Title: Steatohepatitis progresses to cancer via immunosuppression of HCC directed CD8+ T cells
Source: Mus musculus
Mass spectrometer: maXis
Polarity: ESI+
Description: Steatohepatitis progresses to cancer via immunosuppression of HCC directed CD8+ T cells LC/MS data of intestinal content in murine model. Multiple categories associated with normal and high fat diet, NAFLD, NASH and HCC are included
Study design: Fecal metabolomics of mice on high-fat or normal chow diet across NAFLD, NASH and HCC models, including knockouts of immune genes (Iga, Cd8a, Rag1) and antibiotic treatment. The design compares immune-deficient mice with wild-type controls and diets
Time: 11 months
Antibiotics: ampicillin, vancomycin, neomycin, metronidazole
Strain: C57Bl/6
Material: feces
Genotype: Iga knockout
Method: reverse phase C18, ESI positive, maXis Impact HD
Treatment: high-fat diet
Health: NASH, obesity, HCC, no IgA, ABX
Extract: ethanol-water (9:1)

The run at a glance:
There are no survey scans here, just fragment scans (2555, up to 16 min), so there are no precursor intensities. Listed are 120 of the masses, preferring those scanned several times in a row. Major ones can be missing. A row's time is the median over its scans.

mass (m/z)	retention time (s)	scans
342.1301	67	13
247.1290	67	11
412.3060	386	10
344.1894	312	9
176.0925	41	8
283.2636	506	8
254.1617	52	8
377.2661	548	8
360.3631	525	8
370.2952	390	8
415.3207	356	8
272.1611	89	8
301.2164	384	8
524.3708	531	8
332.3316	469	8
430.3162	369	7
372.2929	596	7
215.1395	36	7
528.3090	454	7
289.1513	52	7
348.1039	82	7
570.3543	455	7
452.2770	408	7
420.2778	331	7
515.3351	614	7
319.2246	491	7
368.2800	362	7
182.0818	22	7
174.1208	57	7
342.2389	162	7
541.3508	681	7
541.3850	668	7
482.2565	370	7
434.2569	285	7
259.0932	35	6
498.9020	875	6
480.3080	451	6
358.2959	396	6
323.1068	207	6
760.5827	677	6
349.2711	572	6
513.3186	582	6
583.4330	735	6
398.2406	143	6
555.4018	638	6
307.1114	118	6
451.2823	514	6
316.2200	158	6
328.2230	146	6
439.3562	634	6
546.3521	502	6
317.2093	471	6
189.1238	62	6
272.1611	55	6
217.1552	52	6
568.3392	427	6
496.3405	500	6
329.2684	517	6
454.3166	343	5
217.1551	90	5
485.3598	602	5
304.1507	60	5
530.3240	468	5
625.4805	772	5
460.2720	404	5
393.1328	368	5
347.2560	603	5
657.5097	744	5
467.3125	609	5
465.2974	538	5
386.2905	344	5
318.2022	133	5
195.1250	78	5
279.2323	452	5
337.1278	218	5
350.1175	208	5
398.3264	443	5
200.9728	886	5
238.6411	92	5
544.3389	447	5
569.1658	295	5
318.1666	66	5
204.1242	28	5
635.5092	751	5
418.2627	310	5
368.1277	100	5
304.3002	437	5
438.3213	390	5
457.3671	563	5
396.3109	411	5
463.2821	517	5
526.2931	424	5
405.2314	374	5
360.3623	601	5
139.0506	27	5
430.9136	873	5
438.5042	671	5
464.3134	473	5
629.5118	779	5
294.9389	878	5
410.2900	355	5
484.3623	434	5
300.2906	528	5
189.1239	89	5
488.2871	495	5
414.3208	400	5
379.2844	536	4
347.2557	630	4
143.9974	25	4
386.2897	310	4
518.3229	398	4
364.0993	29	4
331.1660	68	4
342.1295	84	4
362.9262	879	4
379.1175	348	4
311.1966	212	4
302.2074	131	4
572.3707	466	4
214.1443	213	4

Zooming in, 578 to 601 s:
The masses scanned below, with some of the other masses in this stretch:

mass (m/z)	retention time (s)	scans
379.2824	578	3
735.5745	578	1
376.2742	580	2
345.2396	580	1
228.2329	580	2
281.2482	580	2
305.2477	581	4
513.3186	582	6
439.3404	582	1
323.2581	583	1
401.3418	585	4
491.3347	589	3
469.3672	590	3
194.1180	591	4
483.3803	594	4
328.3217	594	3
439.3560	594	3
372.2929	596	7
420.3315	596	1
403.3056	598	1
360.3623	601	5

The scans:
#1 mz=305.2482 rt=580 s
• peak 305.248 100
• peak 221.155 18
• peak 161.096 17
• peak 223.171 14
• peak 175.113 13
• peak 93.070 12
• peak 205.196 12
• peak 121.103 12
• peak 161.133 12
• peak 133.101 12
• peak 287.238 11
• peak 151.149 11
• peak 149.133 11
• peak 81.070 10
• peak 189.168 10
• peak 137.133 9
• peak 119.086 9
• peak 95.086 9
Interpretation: Composition C20H33O2+; not identified further.
Annotated peaks: 305.248 precursor | 287.238 C20H31O+ (loss of H2O) | 223.171 C14H23O2+ (loss of C6H10) | 221.155 C14H21O2+ (loss of C6H12) | 205.196 C15H25+ | 175.113 C12H15O+ | 161.133 C12H17+ | 161.096 C11H13O+ | 151.149 C11H19+ | 149.133 C11H17+ | 137.133 C10H17+ | 133.101 C10H13+ | 119.086 C9H11+ | 95.086 C7H11+ | 93.070 C7H9+ | 81.070 C6H9+

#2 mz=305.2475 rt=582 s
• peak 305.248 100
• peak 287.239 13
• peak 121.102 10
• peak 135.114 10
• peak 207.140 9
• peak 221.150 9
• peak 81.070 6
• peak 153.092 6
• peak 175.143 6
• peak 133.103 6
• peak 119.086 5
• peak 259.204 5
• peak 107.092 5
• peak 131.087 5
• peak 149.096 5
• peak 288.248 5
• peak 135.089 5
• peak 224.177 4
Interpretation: Composition C20H33O2+; not identified further.
Annotated peaks: 305.248 precursor | 287.239 C20H31O+ (loss of H2O) | 259.204 C18H27O+ (loss of C2H6O) | 207.140 C13H19O2+ (loss of C7H14) | 153.092 C9H13O2+ | 149.096 C10H13O+ | 121.102 C9H13+ | 119.086 C9H11+ | 81.070 C6H9+

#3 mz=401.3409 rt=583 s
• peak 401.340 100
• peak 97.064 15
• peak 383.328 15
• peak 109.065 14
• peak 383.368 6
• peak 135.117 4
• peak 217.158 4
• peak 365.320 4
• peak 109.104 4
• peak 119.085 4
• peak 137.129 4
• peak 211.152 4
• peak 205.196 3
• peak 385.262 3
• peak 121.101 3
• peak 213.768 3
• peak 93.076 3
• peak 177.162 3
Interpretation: Composition C27H45O2+; not identified further.

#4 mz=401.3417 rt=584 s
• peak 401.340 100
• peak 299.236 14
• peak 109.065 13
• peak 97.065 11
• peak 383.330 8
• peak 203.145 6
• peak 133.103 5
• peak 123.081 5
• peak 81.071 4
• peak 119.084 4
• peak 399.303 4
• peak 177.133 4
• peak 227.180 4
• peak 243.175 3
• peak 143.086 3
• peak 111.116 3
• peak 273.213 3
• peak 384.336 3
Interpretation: Composition C27H45O2+; not identified further. Likely class: Steroids and steroid derivatives.
Annotated peaks: 401.340 precursor | 383.330 C27H43O+ (loss of H2O) | 299.236 C21H31O+ | 243.175 C17H23O+ | 227.180 C17H23+ | 143.086 C11H11+ | 133.103 C10H13+ | 123.081 C8H11O+ | 111.116 C8H15+ | 109.065 C7H9O+ | 97.065 C6H9O+ | 81.071 C6H9+

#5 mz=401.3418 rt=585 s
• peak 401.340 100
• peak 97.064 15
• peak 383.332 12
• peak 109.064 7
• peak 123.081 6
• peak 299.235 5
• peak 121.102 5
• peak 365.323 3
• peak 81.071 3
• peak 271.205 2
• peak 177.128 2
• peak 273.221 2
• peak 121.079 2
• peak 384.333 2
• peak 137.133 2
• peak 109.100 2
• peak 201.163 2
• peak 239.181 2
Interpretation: Composition C27H45O2+; not identified further. Likely class: Steroids and steroid derivatives.
Annotated peaks: 401.340 precursor | 383.332 C27H43O+ (loss of H2O) | 365.323 C27H41+ (loss of 2 H2O) | 299.235 C21H31O+ | 273.221 C19H29O+ | 271.205 C19H27O+ | 201.163 C15H21+ | 177.128 C12H17O+ | 137.133 C10H17+ | 123.081 C8H11O+ | 121.102 C9H13+ | 109.100 C8H13+ | 109.064 C7H9O+ | 97.064 C6H9O+ | 81.071 C6H9+

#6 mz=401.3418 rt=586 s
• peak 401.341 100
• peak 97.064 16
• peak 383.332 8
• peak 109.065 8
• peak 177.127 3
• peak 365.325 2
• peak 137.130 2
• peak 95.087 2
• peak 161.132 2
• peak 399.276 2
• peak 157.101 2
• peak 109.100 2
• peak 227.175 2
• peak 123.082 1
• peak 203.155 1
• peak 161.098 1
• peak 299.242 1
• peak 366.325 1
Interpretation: Composition C27H45O2+; not identified further. Likely class: Steroids and steroid derivatives.
Annotated peaks: 401.341 precursor | 383.332 C27H43O+ (loss of H2O) | 177.127 C12H17O+ | 161.132 C12H17+ | 157.101 C12H13+ | 123.082 C8H11O+ | 109.065 C7H9O+ | 97.064 C6H9O+
Chance of each structure for C27H44O2 [M+H]+: 7-alpha-hydroxy-4-cholesten-3-one, CC(C)CCCC(C)C1CCC2C3C(O)CC4=CC(=O)CCC4(C)C3CCC12C (0.10) | alfacalcidol, C=C1C(=CC=C2CCCC3(C)C2CCC3C(C)CCCC(C)C)CC(O)CC1O (0.08) | CC(C)CCCC(C)C1(O)CCC2C3CCC4=CC(=O)CCC4(C)C3CCC21C (0.08) | CC(C)CCCC(C)C1CCC2C3CC(O)C4=CC(=O)CCC4(C)C3CCC12C (0.06) | CC(C)CCCC(C)C1CCC2C3CCC4=CC(=O)CCC4(C)C3C(O)CC12C (0.05) | other (0.63)

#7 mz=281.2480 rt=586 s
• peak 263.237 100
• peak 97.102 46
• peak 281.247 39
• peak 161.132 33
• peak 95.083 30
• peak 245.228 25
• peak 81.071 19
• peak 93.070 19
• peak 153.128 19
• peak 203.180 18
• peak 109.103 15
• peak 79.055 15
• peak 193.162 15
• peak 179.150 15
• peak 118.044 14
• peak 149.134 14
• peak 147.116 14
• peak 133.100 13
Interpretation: Composition C18H33O2+; not identified further.
Annotated peaks: 281.247 precursor | 263.237 C18H31O+ (loss of H2O) | 245.228 C18H29+ (loss of 2 H2O) | 203.180 C15H23+ | 153.128 C10H17O+ | 147.116 C11H15+ | 133.100 C10H13+ | 97.102 C7H13+ | 93.070 C7H9+ | 81.071 C6H9+ | 79.055 C6H7+

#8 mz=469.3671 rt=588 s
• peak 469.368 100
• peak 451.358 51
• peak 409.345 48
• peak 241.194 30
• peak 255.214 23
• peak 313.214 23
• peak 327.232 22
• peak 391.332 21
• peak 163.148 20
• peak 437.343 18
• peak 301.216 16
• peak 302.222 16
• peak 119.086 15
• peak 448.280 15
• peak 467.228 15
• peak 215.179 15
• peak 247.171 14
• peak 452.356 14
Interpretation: Composition C31H49O3+; not identified further.
Annotated peaks: 469.368 precursor | 451.358 C31H47O2+ (loss of H2O) | 437.343 C30H45O2+ (loss of CH4O) | 409.345 C29H45O+ (loss of C2H4O2) | 327.232 C22H31O2+ | 313.214 C21H29O2+ | 301.216 C20H29O2+ | 247.171 C16H23O2+ | 241.194 C18H25+ | 215.179 C16H23+ | 163.148 C12H19+ | 119.086 C9H11+

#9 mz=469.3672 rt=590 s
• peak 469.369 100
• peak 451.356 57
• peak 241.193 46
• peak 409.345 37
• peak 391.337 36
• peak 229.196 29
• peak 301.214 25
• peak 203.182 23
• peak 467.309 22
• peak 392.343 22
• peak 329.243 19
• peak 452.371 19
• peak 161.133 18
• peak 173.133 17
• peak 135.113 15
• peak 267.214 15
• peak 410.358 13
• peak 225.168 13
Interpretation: Composition C31H49O3+; not identified further.
Annotated peaks: 469.369 precursor | 451.356 C31H47O2+ (loss of H2O) | 409.345 C29H45O+ (loss of C2H4O2) | 391.337 C29H43+ (loss of C2H6O3) | 241.193 C18H25+ | 229.196 C17H25+ | 173.133 C13H17+ | 161.133 C12H17+

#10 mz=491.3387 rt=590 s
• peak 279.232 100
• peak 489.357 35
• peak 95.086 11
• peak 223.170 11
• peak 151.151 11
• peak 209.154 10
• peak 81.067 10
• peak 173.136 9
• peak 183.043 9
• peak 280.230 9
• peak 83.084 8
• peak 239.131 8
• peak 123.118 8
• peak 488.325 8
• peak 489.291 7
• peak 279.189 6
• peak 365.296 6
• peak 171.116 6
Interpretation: Best ion formula, uncertain: C29H47O6+. This ion alone may not settle the call.
Annotated peaks: 279.232 C18H31O2+ | 223.170 C14H23O2+ | 209.154 C13H21O2+ | 183.043 C12H7O2+ | 171.116 C13H15+ | 123.118 C9H15+ | 95.086 C7H11+

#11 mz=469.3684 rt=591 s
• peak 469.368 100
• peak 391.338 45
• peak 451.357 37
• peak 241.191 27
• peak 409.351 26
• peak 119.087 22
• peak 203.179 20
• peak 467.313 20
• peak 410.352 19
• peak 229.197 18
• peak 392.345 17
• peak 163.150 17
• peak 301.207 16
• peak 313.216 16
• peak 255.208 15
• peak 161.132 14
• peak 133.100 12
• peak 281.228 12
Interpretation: Composition C31H49O3+; not identified further.

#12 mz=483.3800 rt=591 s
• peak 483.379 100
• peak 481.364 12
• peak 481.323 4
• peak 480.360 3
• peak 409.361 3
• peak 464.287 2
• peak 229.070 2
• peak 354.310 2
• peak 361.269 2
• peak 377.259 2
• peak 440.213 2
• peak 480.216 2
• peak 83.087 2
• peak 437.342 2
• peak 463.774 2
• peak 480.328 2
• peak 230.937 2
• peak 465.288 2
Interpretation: Best ion formula, uncertain: C30H52NaO3+. A better scan would help confirm this.

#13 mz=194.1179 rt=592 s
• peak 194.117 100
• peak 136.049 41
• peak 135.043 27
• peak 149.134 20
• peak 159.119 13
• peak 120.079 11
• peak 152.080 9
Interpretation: Best ion formula, uncertain: C11H16NO2+.

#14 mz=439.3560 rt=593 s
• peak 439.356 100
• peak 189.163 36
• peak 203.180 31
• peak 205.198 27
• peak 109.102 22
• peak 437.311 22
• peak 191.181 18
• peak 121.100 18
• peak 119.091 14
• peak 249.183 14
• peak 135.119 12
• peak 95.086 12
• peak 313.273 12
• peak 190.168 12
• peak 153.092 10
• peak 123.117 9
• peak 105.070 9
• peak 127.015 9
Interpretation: Composition C30H47O2+; not identified further.

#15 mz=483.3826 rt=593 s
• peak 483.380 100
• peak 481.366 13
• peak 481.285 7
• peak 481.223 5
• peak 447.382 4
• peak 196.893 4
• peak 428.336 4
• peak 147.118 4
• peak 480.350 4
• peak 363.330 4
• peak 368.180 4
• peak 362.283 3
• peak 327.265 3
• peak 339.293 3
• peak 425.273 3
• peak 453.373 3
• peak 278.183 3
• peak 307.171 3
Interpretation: Best ion formula, uncertain: C30H52NaO3+. A better scan would help confirm this.

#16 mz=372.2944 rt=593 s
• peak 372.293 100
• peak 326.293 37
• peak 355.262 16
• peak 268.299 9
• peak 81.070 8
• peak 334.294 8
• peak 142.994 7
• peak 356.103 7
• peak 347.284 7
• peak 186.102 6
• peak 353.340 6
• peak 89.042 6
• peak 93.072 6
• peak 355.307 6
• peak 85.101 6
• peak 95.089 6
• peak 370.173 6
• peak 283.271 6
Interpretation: Composition C21H42NO2S+; not identified further. A better scan would help confirm this.

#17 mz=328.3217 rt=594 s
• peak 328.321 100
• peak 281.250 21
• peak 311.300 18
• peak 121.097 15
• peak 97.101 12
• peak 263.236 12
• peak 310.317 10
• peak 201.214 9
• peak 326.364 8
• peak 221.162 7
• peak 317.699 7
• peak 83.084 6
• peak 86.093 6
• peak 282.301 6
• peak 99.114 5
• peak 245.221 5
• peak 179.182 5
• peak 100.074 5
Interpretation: Best ion formula, uncertain: C20H42NO2+.

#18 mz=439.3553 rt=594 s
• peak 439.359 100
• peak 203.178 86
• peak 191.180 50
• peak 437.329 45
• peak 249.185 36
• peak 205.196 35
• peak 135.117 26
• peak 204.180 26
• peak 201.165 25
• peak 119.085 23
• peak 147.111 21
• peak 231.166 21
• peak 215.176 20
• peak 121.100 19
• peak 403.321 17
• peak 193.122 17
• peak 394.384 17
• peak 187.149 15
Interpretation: Best ion formula, uncertain: C30H47O2+.

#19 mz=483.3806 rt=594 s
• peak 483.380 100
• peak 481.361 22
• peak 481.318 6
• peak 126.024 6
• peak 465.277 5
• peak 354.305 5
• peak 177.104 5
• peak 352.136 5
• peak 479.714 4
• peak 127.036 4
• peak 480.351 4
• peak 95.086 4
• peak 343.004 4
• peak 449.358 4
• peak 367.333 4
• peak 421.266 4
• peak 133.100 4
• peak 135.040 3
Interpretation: Composition C30H52NaO3+; not identified further. A better scan would help confirm this.

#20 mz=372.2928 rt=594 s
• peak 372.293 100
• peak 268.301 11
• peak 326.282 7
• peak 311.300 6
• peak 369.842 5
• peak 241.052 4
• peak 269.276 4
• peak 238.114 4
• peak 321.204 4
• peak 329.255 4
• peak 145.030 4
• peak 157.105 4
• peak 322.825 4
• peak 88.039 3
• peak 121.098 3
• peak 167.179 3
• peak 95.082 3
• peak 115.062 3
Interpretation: Composition C21H42NO2S+; not identified further. A better scan would help confirm this.

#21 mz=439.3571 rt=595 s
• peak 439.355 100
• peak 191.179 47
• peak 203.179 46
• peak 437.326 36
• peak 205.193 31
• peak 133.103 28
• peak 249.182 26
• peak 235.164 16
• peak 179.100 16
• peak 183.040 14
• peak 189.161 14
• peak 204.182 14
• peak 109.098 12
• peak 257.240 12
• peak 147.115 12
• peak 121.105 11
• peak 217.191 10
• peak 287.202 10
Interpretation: Composition C30H47O2+; not identified further.

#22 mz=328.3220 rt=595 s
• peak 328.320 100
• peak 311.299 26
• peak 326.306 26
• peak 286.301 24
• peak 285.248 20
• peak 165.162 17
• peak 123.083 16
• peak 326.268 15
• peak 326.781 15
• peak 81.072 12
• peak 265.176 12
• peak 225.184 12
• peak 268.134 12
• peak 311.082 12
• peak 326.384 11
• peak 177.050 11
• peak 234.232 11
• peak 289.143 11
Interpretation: Composition C20H42NO2+; not identified further.

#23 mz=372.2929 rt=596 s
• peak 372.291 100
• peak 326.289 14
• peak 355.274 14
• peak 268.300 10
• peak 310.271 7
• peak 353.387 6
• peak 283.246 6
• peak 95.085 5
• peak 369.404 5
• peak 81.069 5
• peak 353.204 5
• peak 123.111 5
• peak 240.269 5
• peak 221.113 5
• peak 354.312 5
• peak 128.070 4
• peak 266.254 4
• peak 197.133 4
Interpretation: Composition C21H42NO2S+; not identified further. A better scan would help confirm this.

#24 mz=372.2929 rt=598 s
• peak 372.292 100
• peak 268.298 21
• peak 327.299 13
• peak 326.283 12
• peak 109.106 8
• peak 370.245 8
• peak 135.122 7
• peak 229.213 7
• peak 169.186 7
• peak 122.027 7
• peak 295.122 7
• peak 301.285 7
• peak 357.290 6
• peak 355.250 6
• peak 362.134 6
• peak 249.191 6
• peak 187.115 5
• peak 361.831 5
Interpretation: C21H42NO2S+; most likely C21H41NO2S as [M+H]+. No structure assigned.

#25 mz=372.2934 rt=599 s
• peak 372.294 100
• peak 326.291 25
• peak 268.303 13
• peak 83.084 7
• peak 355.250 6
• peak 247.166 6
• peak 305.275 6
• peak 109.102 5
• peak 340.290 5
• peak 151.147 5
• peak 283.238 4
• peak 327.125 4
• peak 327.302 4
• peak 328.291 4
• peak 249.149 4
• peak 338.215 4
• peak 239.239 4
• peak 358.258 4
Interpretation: Best ion formula, uncertain: C21H42NO2S+.

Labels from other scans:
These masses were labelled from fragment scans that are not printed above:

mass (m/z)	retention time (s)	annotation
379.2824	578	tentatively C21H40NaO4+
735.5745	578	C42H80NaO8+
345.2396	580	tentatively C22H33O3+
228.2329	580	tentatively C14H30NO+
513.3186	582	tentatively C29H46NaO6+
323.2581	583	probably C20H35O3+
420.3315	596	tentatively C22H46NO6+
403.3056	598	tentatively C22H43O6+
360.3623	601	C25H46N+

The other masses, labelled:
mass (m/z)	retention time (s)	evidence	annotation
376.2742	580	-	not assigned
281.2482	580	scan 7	C18H33O2+
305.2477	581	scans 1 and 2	C20H33O2+
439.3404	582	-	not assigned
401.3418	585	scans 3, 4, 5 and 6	probably C27H45O2+
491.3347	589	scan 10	tentatively C29H47O6+
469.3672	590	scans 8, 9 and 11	C31H49O3+
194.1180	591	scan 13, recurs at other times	tentatively C11H16NO2+ (perhaps background, or a peak's tail)
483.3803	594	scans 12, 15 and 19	tentatively C30H52NaO3+
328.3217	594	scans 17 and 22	tentatively C20H42NO2+
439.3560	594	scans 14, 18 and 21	probably C30H47O2+
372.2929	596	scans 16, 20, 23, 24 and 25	probably C21H41NO2S [M+H]+